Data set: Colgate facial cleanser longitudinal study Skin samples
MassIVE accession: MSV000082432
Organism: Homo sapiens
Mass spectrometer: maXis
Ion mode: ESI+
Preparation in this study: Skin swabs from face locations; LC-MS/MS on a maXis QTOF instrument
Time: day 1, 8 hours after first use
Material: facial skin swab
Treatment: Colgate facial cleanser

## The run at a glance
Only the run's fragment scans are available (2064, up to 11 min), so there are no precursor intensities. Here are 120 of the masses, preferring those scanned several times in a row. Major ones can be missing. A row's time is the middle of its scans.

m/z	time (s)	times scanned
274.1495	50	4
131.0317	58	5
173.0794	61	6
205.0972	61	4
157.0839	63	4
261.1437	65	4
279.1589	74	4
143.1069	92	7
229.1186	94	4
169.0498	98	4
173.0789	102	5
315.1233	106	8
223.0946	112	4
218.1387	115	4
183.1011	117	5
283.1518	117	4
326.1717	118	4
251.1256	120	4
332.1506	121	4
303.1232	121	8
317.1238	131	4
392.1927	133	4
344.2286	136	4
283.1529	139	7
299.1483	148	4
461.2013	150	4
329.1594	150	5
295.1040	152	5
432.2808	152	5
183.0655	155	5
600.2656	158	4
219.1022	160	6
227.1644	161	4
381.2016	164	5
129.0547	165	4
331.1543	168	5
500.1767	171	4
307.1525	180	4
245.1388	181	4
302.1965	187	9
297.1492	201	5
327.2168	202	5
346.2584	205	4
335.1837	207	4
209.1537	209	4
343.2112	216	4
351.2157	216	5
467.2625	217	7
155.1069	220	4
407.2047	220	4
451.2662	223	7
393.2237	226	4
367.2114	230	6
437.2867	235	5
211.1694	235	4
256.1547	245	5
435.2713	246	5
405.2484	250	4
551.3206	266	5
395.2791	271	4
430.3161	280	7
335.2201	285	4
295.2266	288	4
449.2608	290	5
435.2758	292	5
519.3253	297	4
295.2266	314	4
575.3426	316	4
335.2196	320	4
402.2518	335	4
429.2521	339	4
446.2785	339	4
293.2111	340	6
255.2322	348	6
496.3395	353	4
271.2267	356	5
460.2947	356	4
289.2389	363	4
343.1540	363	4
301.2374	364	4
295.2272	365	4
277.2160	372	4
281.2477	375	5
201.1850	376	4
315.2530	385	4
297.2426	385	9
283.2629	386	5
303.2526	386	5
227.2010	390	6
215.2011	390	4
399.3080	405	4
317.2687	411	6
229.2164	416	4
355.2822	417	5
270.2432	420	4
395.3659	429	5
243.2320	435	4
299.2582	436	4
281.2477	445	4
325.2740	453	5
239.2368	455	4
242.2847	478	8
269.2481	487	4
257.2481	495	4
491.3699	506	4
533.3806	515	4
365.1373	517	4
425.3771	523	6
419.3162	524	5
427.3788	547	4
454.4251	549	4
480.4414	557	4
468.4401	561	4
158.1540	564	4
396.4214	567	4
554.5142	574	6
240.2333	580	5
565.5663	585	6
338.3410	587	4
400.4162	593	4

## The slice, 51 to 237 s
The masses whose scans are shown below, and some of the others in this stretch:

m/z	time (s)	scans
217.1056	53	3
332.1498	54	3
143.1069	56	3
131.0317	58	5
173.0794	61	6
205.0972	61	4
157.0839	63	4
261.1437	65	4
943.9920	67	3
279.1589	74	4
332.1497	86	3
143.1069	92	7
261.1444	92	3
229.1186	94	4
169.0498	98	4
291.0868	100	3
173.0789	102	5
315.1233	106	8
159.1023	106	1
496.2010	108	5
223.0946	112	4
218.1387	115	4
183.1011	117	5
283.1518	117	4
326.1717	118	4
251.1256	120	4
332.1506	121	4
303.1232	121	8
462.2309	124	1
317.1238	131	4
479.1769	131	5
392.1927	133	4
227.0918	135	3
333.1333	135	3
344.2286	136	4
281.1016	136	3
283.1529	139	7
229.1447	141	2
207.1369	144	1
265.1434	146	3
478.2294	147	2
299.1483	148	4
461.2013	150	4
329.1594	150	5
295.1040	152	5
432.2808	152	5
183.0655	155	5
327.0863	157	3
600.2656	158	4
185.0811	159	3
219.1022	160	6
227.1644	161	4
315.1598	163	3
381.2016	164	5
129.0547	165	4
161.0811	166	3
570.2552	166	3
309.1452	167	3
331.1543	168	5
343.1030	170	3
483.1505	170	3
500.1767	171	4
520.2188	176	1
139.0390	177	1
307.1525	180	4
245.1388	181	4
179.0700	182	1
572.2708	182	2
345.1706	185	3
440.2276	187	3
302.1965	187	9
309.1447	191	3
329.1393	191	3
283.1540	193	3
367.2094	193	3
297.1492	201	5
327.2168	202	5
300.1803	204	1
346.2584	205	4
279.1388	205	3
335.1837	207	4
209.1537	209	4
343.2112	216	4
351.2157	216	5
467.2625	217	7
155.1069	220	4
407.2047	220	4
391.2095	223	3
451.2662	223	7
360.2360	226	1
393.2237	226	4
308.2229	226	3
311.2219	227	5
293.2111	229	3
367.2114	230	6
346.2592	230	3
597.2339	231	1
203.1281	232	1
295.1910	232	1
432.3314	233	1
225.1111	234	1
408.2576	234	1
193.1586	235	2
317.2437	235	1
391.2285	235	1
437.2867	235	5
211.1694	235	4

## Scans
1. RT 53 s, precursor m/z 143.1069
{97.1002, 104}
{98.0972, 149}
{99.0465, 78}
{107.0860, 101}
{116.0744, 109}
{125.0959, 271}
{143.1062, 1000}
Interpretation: Ion C8H15O2+, likely [M+H]+ of C8H14O2; structure open.
Possible structures for C8H14O2 [M+H]+ (probability): CCCC1CCCC(=O)O1 (35%); 5-ethyl-3,5-dimethyloxolan-2-one, CCC1(C)CC(C)C(=O)O1 (6%); 4-butyl-2-methylidene-1,3-dioxolane, C=C1OCC(CCCC)O1 (4%); gamma-Octanolactone, CCCCC1CCC(=O)O1 (4%); other (51%)
Fragment ions: 97.1002 = C7H13+ loss of CH2O2; 107.0860 = C8H11+ loss of 2 H2O; 125.0959 = C8H13O+ loss of H2O; 143.1062 = C8H15O2+ (precursor)

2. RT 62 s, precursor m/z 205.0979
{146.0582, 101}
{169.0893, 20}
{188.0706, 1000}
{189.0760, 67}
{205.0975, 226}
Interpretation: [M+H]+ of Tryptophan (C11H12N2O2); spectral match. NC(Cc1c[nH]c2ccccc12)C(=O)O Could also be O=C(O)CNCc1c[nH]c2ccccc12. Compound class: Organoheterocyclic compounds / Indoles and derivatives.
Fragment ions: 188.0706 = C11H10NO2+ loss of NH3; 205.0975 = C11H13N2O2+ (precursor)

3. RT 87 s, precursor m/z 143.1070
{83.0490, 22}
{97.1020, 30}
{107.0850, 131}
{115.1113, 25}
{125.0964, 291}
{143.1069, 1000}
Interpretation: Ion C8H15O2+, likely [M+H]+ of C8H14O2; structure open.
Possible structures for C8H14O2 [M+H]+ (probability): gamma-Octanolactone, CCCCC1CCC(=O)O1 (14%); Octane-2,3-dione, CCCCCC(=O)C(C)=O (5%); 2,2,5,5-tetramethyloxolan-3-one, CC1(C)CC(=O)C(C)(C)O1 (3%); other (78%)
Fragment ions: 83.0490 = C5H7O+ loss of C3H8O; 97.1020 = C7H13+ loss of CH2O2; 107.0850 = C8H11+ loss of 2 H2O; 115.1113 = C7H15O+ loss of CO; 125.0964 = C8H13O+ loss of H2O; 143.1069 = C8H15O2+ (precursor)

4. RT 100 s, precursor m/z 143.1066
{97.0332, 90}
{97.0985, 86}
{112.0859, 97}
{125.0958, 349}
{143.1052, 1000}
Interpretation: Ion C8H15O2+, likely [M+H]+ of C8H14O2; structure open.
Possible structures for C8H14O2 [M+H]+ (probability): CCCC1CCCC(=O)O1 (6%); gamma-Octanolactone, CCCCC1CCC(=O)O1 (6%); other (88%)
Fragment ions: 125.0958 = C8H13O+ loss of H2O; 143.1052 = C8H15O2+ (precursor)

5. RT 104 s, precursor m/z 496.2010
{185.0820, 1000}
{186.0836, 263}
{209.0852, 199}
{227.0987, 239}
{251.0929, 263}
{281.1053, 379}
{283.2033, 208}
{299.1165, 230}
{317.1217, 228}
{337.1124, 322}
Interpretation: Composition C20H34NO13+; not identified further.
Fragment ions: 185.0820 = C9H13O4+; 317.1217 = C14H21O8+ loss of C6H13NO5; 337.1124 = C13H21O10+ loss of C7H13NO3

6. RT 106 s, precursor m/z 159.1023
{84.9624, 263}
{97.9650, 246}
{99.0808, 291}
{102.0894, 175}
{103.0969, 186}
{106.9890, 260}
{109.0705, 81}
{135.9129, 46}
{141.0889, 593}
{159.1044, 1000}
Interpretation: Neutral losses: C2H4O2 to 99.0808. No formula scored well. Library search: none.

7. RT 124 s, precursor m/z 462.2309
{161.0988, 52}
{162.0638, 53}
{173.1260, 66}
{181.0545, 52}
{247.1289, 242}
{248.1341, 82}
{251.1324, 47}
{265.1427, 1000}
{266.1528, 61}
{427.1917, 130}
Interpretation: Ion C21H36NO10+, likely [M+NH4]+ of C21H32O10; structure open. Class: Prenol lipids. A better scan would help confirm this.
Possible structures for C21H32O10 [M+NH4]+ (probability): dihydrophaseic acid 4-O-glucoside, CC(C=CC1(O)C2(C)COC1(C)CC(OC1OC(CO)C(O)C(O)C1O)C2)=CC(=O)O (36%); CC1C2(OC3OC(CO)C(O)C(O)C3O)CC34CC(=O)OC3(CC(O)C4C)C1(C)CO2 (9%); other (55%)
Fragment ions: 265.1427 = C15H21O4+ loss of C6H15NO6; 266.1528 = C18H20NO+

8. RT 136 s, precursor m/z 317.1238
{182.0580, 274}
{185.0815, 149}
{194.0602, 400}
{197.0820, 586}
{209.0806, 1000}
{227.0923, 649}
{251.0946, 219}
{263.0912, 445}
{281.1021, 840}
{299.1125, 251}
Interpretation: Composition C14H21O8+; not identified further. May be an in-source fragment.
Fragment ions: 185.0815 = C9H13O4+ loss of C5H8O4; 197.0820 = C10H13O4+ loss of C4H8O4; 209.0806 = C11H13O4+ loss of C3H8O4; 227.0923 = C11H15O5+ loss of C3H6O3; 263.0912 = C14H15O5+ loss of 3 H2O; 281.1021 = C14H17O6+ loss of 2 H2O; 299.1125 = C14H19O7+ loss of H2O

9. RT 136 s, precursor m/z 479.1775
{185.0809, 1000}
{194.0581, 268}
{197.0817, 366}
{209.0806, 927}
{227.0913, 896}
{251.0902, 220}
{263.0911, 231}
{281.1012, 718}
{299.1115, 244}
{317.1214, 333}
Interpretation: C20H30O13, [M+H]+: Kelampayoside A or an isomer (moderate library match). COc1cc(OC2OC(COC3OCC(O)(CO)C3O)C(O)C(O)C2O)cc(OC)c1OC The spectrum does not separate it from 2-[(3,4,5-trihydroxyoxan-2-yl)oxymethyl]-6-(3,4,5-trimethoxyphenoxy)oxane-3,4,5-triol (COc1cc(OC2OC(COC3OCC(O)C(O)C3O)C(O)C(O)C2O)cc(OC)c1OC). Class: Organic oxygen compounds > Organooxygen compounds.
Fragment ions: 185.0809 = C9H13O4+; 197.0817 = C10H13O4+; 209.0806 = C11H13O4+; 227.0913 = C11H15O5+; 251.0902 = C13H15O5+; 263.0911 = C14H15O5+; 281.1012 = C14H17O6+ loss of C6H14O7; 299.1115 = C14H19O7+ loss of C6H12O6

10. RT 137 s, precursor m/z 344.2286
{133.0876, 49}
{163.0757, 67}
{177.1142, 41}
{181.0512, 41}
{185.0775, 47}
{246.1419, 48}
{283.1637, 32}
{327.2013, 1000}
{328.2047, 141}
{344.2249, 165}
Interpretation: [M+NH4]+ of C14H30O8: heptaethylene glycol, OCCOCCOCCOCCOCCOCCOCCO. Class: Organooxygen compounds.
Possible structures for C14H30O8 [M+NH4]+ (probability): heptaethylene glycol, OCCOCCOCCOCCOCCOCCOCCO (92%); other (8%)
Fragment ions: 163.0757 = C10H11O2+; 327.2013 = C14H31O8+ loss of NH3; 344.2249 = C14H34NO8+ (precursor)

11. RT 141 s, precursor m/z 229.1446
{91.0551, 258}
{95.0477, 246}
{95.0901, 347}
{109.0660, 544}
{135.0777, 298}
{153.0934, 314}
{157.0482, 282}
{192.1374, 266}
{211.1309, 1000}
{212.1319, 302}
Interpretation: Tentative composition C12H21O4+. A better scan would help confirm this.

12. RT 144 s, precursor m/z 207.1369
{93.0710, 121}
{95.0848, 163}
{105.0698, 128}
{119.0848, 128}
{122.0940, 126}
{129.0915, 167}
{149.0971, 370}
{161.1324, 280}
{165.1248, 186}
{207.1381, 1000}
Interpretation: Composition C13H19O2+; not identified further.
Possible structures for C13H18O2 [M+H]+ (probability): 4-Oxo-b-ionone, CC(=O)C=CC1=C(C)C(=O)CCC1(C)C (17%); 3,5,5-trimethyl-2-[(E)-3-oxobut-1-enyl]cyclohex-2-en-1-one, CC(=O)C=CC1=C(C)CC(C)(C)CC1=O (8%); 3,5,5-trimethyl-4-[(E)-3-oxobut-1-enyl]cyclohex-3-en-1-one, CC(=O)C=CC1=C(C)CC(=O)CC1(C)C (7%); other (68%)
Fragment ions: 93.0710 = C7H9+ loss of C6H10O2; 95.0848 = C7H11+ loss of C6H8O2; 105.0698 = C8H9+ loss of C5H10O2; 119.0848 = C9H11+ loss of C4H8O2; 129.0915 = C7H13O2+ loss of C6H6; 149.0971 = C10H13O+ loss of C3H6O; 161.1324 = C12H17+ loss of CH2O2; 207.1381 = C13H19O2+ (precursor)

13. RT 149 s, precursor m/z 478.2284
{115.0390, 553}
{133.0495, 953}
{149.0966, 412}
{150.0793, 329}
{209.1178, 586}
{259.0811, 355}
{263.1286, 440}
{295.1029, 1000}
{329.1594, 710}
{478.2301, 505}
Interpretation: Level 2: C21H32O11 | [M+NH4]+ | C(Cc1ccc(O)cc1)C(C)OC1OC(COC2OCC(O)(CO)C2O)C(O)C(O)C1O Regioisomers cannot be ruled out by MS2. Class: Fatty Acyls.
Fragment ions: 115.0390 = C5H7O3+; 133.0495 = C5H9O4+; 149.0966 = C10H13O+; 209.1178 = C12H17O3+; 259.0811 = C11H15O7+; 295.1029 = C11H19O9+ loss of C10H17NO2; 329.1594 = C16H25O7+ loss of C5H11NO4; 478.2301 = C21H36NO11+ (precursor)

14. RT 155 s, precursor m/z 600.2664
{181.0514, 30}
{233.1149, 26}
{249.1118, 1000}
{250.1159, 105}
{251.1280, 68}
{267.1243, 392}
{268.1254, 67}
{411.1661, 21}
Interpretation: Composition C28H42NO13+; not identified further. Class: Lignan glycosides.
Fragment ions: 249.1118 = C14H17O4+; 251.1280 = C14H19O4+

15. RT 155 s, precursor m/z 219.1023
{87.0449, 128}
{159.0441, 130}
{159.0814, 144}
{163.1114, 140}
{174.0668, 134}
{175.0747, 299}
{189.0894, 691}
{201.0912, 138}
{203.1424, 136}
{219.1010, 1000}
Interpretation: Tentative composition C13H15O3+.
Fragment ions: 87.0449 = C4H7O2+ loss of C9H8O; 159.0441 = C10H7O2+ loss of C3H8O; 159.0814 = C11H11O+ loss of C2H4O2; 163.1114 = C11H15O+ loss of C2O2; 175.0747 = C11H11O2+ loss of C2H4O; 189.0894 = C12H13O2+ loss of CH2O; 201.0912 = C13H13O2+ loss of H2O; 219.1010 = C13H15O3+ (precursor)

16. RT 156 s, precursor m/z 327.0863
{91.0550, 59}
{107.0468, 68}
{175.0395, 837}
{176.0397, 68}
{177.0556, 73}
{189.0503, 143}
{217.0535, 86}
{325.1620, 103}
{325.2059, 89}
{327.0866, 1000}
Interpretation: Composition C18H15O6+; not identified further.
Fragment ions: 91.0550 = C7H7+; 175.0395 = C10H7O3+ loss of C8H8O3; 177.0556 = C10H9O3+ loss of C8H6O3; 327.0866 = C18H15O6+ (precursor)

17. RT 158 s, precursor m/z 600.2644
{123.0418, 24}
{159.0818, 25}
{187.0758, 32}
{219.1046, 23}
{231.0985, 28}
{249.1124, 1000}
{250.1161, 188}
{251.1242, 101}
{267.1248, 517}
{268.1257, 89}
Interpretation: Composition C28H42NO13+; not identified further. Class: Lignan glycosides.
Fragment ions: 249.1124 = C14H17O4+

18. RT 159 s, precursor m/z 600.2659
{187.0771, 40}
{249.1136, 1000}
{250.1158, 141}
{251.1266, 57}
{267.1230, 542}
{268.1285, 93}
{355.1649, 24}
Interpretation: Composition C28H42NO13+; not identified further. Class: Lignan glycosides.
Fragment ions: 251.1266 = C14H19O4+; 267.1230 = C14H19O5+

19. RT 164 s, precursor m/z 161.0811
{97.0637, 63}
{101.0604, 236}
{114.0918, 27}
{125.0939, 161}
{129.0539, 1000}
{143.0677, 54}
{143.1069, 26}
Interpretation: Composition C7H13O4+; not identified further.
Fragment ions: 97.0637 = C6H9O+ loss of CH2O2 + H2O; 101.0604 = C5H9O2+ loss of C2H4O2; 129.0539 = C6H9O3+ loss of CH4O

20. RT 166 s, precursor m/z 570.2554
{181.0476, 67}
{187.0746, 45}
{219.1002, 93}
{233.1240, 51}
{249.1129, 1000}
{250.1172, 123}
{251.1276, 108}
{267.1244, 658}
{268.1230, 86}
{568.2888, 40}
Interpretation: Composition C27H40NO12+; not identified further. Class: Lignan glycosides.
Fragment ions: 187.0746 = C12H11O2+; 219.1002 = C13H15O3+; 249.1129 = C14H17O4+; 251.1276 = C14H19O4+

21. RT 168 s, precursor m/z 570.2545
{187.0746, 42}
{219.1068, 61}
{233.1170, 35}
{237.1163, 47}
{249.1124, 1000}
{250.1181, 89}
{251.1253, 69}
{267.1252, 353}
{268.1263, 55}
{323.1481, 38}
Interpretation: Composition C27H40NO12+; not identified further. Class: Lignan glycosides.
Fragment ions: 187.0746 = C12H11O2+; 249.1124 = C14H17O4+; 251.1253 = C14H19O4+

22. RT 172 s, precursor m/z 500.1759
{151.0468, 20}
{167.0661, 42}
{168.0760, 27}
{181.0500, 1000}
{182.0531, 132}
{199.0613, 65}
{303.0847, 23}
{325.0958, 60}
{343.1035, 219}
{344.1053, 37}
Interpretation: Ion C22H30NO12+, likely [M+NH4]+ of C22H26O12; structure open. Class: Tannins.
Possible structures for C22H26O12 [M+NH4]+ (probability): 4-Hydroxy-2-methoxyphenol 1-O-(6-O-syringoyl)glucoside, COc1cc(O)ccc1OC1OC(COC(=O)c2cc(OC)c(O)c(OC)c2)C(O)C(O)C1O (23%); COc1cc(OC2OC(COC(=O)c3cc(OC)c(O)c(OC)c3)C(O)C(O)C2O)ccc1O (12%); other (65%)
Fragment ions: 181.0500 = C9H9O4+; 199.0613 = C9H11O5+; 343.1035 = C15H19O9+ loss of C7H11NO3

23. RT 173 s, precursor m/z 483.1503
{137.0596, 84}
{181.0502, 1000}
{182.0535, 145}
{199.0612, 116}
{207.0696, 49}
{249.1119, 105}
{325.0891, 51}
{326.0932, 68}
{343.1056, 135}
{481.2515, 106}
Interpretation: Elutes with scan 22, and the two masses fit one molecule, C22H26O12, as [M+NH4]+ there and [M+H]+ here. [M+H]+ of C22H26O12; a weak lead is 4-Hydroxy-2-methoxyphenol 1-O-(6-O-syringoyl)glucoside, COc1cc(O)ccc1OC1OC(COC(=O)c2cc(OC)c(O)c(OC)c2)C(O)C(O)C1O or something close to it. Class: Tannins. A better scan would help confirm this.
Possible structures for C22H26O12 [M+H]+ (probability): 4-Hydroxy-2-methoxyphenol 1-O-(6-O-syringoyl)glucoside, COc1cc(O)ccc1OC1OC(COC(=O)c2cc(OC)c(O)c(OC)c2)C(O)C(O)C1O (19%); COc1cc(OC2OC(COC(=O)c3cc(OC)c(O)c(OC)c3)C(O)C(O)C2O)ccc1O (16%); other (65%)
Fragment ions: 137.0596 = C8H9O2+; 181.0502 = C9H9O4+; 199.0612 = C9H11O5+; 249.1119 = C14H17O4+; 325.0891 = C15H17O8+ loss of C7H10O4

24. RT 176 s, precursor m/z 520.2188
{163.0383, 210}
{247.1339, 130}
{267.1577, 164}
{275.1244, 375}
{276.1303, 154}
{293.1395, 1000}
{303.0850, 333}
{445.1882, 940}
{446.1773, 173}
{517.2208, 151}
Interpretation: Neutral losses: C2H5NO2 to 445.1882. No formula scored well. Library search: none.

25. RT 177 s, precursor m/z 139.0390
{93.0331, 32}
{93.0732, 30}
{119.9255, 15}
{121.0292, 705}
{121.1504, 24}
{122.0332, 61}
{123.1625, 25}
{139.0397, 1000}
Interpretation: Composition C7H7O3+; not identified further. May be an in-source fragment.
Fragment ions: 93.0331 = C6H5O+ loss of CH2O2; 121.0292 = C7H5O2+ loss of H2O; 139.0397 = C7H7O3+ (precursor)

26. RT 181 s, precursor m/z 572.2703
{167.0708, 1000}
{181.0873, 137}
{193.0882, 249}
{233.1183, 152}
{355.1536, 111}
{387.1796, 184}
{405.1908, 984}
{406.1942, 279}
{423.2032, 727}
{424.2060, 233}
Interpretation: Composition C27H42NO12+; not identified further. Class: Lignan glycosides.
Fragment ions: 167.0708 = C9H11O3+; 233.1183 = C14H17O3+; 405.1908 = C22H29O7+ loss of C5H13NO5

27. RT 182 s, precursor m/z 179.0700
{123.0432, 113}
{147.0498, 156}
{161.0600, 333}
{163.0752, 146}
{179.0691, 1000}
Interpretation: Ion C10H11O3+, likely [M+H]+ of C10H10O3; structure open.
Possible structures for C10H10O3 [M+H]+ (probability): 2-Methoxycinnamic acid, COc1ccccc1C=CC(=O)O (14%); other (86%)
Fragment ions: 123.0432 = C7H7O2+ loss of C3H4O; 161.0600 = C10H9O2+ loss of H2O; 179.0691 = C10H11O3+ (precursor)

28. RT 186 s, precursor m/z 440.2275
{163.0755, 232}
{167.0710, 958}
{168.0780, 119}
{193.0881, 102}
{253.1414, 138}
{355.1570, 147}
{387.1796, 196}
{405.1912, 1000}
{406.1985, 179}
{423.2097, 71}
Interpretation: Ion C22H34NO8+, likely [M+NH4]+ of C22H30O8; structure open. Class: Dibenzylbutane lignans.
Fragment ions: 163.0755 = C10H11O2+; 167.0710 = C9H11O3+; 253.1414 = C14H21O4+ loss of C8H13NO4; 387.1796 = C22H27O6+ loss of 2 H2O + NH3; 405.1912 = C22H29O7+ loss of H2O + NH3

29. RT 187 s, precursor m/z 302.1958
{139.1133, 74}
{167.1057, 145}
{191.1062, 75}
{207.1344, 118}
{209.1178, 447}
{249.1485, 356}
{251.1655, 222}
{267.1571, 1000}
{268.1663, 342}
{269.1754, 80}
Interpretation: Ion C15H28NO5+, likely [M+NH4]+ of C15H24O5; structure open.
Fragment ions: 167.1057 = C10H15O2+ loss of C5H13NO3; 191.1062 = C12H15O2+; 209.1178 = C12H17O3+; 249.1485 = C15H21O3+ loss of 2 H2O + NH3; 267.1571 = C15H23O4+ loss of H2O + NH3

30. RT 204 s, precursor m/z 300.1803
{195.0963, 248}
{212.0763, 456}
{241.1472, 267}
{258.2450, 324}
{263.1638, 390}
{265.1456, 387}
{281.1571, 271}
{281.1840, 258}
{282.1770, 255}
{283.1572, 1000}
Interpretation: Tentative composition C15H26NO5+. This ion alone may not settle the call. Some main peaks are unassigned, so the spectrum may be mixed.

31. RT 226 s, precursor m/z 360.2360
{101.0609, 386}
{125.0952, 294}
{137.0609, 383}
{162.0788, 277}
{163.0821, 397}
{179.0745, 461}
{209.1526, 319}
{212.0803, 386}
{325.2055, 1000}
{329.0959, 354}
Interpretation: Fragments with one fitting formula: 101.0609 C5H9O2+. No formula scored well. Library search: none.

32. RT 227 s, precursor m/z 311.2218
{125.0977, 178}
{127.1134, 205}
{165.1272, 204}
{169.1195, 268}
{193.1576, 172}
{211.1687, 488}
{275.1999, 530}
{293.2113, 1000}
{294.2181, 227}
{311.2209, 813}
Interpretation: Composition C18H31O4+; not identified further.
Fragment ions: 165.1272 = C11H17O+ loss of C7H14O3; 193.1576 = C13H21O+ loss of C5H10O3; 211.1687 = C13H23O2+ loss of C5H8O2; 275.1999 = C18H27O2+ loss of 2 H2O; 293.2113 = C18H29O3+ loss of H2O; 311.2209 = C18H31O4+ (precursor)

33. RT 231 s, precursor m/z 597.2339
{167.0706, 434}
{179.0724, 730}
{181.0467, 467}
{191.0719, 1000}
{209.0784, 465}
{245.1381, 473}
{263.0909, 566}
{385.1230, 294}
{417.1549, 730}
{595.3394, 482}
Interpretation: Tentative composition C32H37O11+. A better scan would help confirm this.

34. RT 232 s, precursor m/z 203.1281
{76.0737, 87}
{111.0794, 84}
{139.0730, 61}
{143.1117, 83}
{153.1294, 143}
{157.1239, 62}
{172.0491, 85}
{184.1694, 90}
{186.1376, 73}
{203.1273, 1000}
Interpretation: Tentative composition C10H19O4+.

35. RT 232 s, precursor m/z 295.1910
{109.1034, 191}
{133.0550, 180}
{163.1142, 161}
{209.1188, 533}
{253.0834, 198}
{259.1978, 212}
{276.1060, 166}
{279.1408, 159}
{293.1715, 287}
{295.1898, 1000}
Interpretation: Tentative composition C17H27O4+. A better scan would help confirm this. Some main peaks are unassigned, so the spectrum may be mixed.

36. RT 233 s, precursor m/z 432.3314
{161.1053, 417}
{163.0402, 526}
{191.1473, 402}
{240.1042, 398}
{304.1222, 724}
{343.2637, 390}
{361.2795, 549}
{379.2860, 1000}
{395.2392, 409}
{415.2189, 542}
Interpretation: No formula scored well. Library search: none.

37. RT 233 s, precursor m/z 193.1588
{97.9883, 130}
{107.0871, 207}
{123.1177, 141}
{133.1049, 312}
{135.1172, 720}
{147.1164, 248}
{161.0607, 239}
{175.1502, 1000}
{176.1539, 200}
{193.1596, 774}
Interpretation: Composition C13H21O+; not identified further. A better scan would help confirm this.

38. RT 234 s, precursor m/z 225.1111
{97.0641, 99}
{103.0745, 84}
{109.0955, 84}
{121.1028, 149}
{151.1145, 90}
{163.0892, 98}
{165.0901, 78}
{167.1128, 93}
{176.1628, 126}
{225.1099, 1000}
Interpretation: Tentative composition C12H17O4+. A better scan would help confirm this.

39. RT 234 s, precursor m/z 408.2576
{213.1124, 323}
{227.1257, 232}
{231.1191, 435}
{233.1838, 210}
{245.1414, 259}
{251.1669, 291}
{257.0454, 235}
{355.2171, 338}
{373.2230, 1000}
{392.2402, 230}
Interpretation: Tentative composition C19H38NO8+. This ion alone may not settle the call. Some main peaks are unassigned, so the spectrum may be mixed.

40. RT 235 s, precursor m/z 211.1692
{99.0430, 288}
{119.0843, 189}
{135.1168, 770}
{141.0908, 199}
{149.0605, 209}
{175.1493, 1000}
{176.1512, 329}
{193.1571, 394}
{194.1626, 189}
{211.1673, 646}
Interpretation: Composition C13H23O2+; not identified further. A better scan would help confirm this.

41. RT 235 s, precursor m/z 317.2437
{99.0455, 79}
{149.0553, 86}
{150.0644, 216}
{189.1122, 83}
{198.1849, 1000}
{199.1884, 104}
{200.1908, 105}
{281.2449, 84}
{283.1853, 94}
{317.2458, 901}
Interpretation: Likely 2-[2-(decanoylamino)ethyl-(2-hydroxyethyl)amino]acetic acid, CCCCCCCCCC(=O)NCCN(CCO)CC(=O)O (C16H32N2O4, [M+H]+). Class: Carboxylic acids and derivatives. A better scan would help confirm this.
Possible structures for C16H32N2O4 [M+H]+ (probability): 2-[2-(decanoylamino)ethyl-(2-hydroxyethyl)amino]acetic acid, CCCCCCCCCC(=O)NCCN(CCO)CC(=O)O (72%); other (28%)
Fragment ions: 149.0553 = C4H9N2O4+ loss of C12H24; 189.1122 = C9H17O4+ loss of C7H16N2; 198.1849 = C12H24NO+ from *CCNC(=O)CCCCCCCCC; 317.2458 = C16H33N2O4+ (precursor)

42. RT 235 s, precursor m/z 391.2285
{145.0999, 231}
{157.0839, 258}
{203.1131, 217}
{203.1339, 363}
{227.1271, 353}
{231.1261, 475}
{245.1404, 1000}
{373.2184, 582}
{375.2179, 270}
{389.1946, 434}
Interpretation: Tentative composition C19H35O8+. A better scan would help confirm this.

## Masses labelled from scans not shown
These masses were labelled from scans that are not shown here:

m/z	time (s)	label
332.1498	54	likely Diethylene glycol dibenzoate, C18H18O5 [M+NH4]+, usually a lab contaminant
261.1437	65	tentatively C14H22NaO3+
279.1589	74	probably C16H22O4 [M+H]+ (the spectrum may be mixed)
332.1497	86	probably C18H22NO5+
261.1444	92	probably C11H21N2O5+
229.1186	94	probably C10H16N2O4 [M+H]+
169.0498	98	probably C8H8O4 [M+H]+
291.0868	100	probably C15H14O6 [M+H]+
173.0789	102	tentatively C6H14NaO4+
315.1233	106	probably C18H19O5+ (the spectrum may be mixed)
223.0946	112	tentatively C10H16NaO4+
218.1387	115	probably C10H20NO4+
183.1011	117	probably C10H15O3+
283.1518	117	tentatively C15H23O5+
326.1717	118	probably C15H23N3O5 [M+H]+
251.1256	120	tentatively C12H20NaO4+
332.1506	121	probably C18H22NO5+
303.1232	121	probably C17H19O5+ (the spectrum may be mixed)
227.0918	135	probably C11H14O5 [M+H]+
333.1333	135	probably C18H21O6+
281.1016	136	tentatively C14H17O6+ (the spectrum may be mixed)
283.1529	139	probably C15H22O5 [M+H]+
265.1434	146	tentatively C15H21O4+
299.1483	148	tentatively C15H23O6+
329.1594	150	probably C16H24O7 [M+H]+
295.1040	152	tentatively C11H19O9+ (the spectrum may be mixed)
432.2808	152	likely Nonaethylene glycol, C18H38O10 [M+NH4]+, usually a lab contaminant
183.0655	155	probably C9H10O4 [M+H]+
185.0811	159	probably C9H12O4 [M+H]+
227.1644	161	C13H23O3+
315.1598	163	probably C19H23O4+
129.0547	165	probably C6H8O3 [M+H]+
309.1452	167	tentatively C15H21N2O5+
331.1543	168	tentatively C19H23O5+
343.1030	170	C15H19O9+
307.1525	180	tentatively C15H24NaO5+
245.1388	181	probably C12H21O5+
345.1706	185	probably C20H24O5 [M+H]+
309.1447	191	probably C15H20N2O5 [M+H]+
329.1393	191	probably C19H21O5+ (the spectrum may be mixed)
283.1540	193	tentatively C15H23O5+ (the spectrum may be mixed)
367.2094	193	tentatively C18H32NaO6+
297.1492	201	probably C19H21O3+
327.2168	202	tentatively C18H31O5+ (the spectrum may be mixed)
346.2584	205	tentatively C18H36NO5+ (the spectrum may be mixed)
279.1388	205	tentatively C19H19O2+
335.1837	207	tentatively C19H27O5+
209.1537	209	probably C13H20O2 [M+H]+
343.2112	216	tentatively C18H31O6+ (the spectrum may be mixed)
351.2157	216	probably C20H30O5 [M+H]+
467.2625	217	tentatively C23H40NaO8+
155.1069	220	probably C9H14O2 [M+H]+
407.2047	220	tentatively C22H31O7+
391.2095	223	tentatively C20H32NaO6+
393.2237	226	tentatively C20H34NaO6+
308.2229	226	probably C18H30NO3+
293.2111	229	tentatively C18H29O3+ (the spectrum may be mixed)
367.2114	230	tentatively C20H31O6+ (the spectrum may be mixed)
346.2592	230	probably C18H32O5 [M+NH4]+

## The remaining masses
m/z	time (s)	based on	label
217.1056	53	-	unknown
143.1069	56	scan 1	probably C8H14O2 [M+H]+
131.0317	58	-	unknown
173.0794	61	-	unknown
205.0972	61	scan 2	putatively Tryptophan or an isomer, C11H12N2O2 [M+H]+
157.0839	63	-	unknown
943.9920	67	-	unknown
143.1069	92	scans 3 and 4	probably C8H14O2 [M+H]+
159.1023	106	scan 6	unknown
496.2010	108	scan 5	C20H34NO13+
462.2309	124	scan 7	probably C21H32O10 [M+NH4]+
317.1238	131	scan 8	C14H21O8+
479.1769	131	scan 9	tentatively Kelampayoside A or an isomer, C20H30O13 [M+H]+
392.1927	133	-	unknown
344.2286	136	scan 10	heptaethylene glycol, C14H30O8 [M+NH4]+, usually a lab contaminant
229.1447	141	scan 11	tentatively C12H21O4+
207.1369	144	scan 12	C13H19O2+
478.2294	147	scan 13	putatively CC(CCc1ccc(O)cc1)OC1OC(COC2OCC(O)(CO)C2O)C(O)C(O)C1O or an isomer, C21H32O11 [M+NH4]+
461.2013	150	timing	probably [M+H]+ of the molecule that gives 478.2294 (C21H32O11)
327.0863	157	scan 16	C18H15O6+
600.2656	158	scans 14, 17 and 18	C28H42NO13+
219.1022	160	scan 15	tentatively C13H15O3+
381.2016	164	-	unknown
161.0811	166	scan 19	C7H13O4+
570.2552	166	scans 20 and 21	C27H40NO12+
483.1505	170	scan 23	tentatively 4-Hydroxy-2-methoxyphenol 1-O-(6-O-syringoyl)glucoside or an isomer, C22H26O12 [M+H]+
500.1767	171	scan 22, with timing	probably [M+NH4]+ of the molecule that gives 483.1505 (C22H26O12)
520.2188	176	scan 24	unknown
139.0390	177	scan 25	C7H7O3+
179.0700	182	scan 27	probably C10H10O3 [M+H]+
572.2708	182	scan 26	C27H42NO12+
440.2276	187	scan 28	probably C22H30O8 [M+NH4]+
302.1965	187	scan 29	probably C15H24O5 [M+NH4]+
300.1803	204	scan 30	tentatively C15H26NO5+ (the spectrum may be mixed)
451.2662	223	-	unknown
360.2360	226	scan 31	unknown
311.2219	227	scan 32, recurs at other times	C18H31O4+ (perhaps background, or a peak's tail)
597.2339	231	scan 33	tentatively C32H37O11+
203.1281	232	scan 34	tentatively C10H19O4+
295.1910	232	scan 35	tentatively C17H27O4+ (the spectrum may be mixed)
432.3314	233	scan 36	unknown
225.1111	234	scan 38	tentatively C12H17O4+
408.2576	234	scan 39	tentatively C19H38NO8+ (the spectrum may be mixed)
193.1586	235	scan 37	probably C13H21O+
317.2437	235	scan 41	likely 2-[2-(decanoylamino)ethyl-(2-hydroxyethyl)amino]acetic acid, C16H32N2O4 [M+H]+, usually a lab contaminant
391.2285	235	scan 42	tentatively C19H35O8+
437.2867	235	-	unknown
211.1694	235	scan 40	probably C13H23O2+

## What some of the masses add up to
- At 147 s, 2 masses probably come from one molecule, putatively CC(CCc1ccc(O)cc1)OC1OC(COC2OCC(O)(CO)C2O)C(O)C(O)C1O or an isomer (C21H32O11): 478.2294 [M+NH4]+ and 461.2013 [M+H]+.
- At 170 s, 2 masses probably come from one molecule, tentatively 4-Hydroxy-2-methoxyphenol 1-O-(6-O-syringoyl)glucoside or an isomer (C22H26O12): 483.1505 [M+H]+ and 500.1767 [M+NH4]+.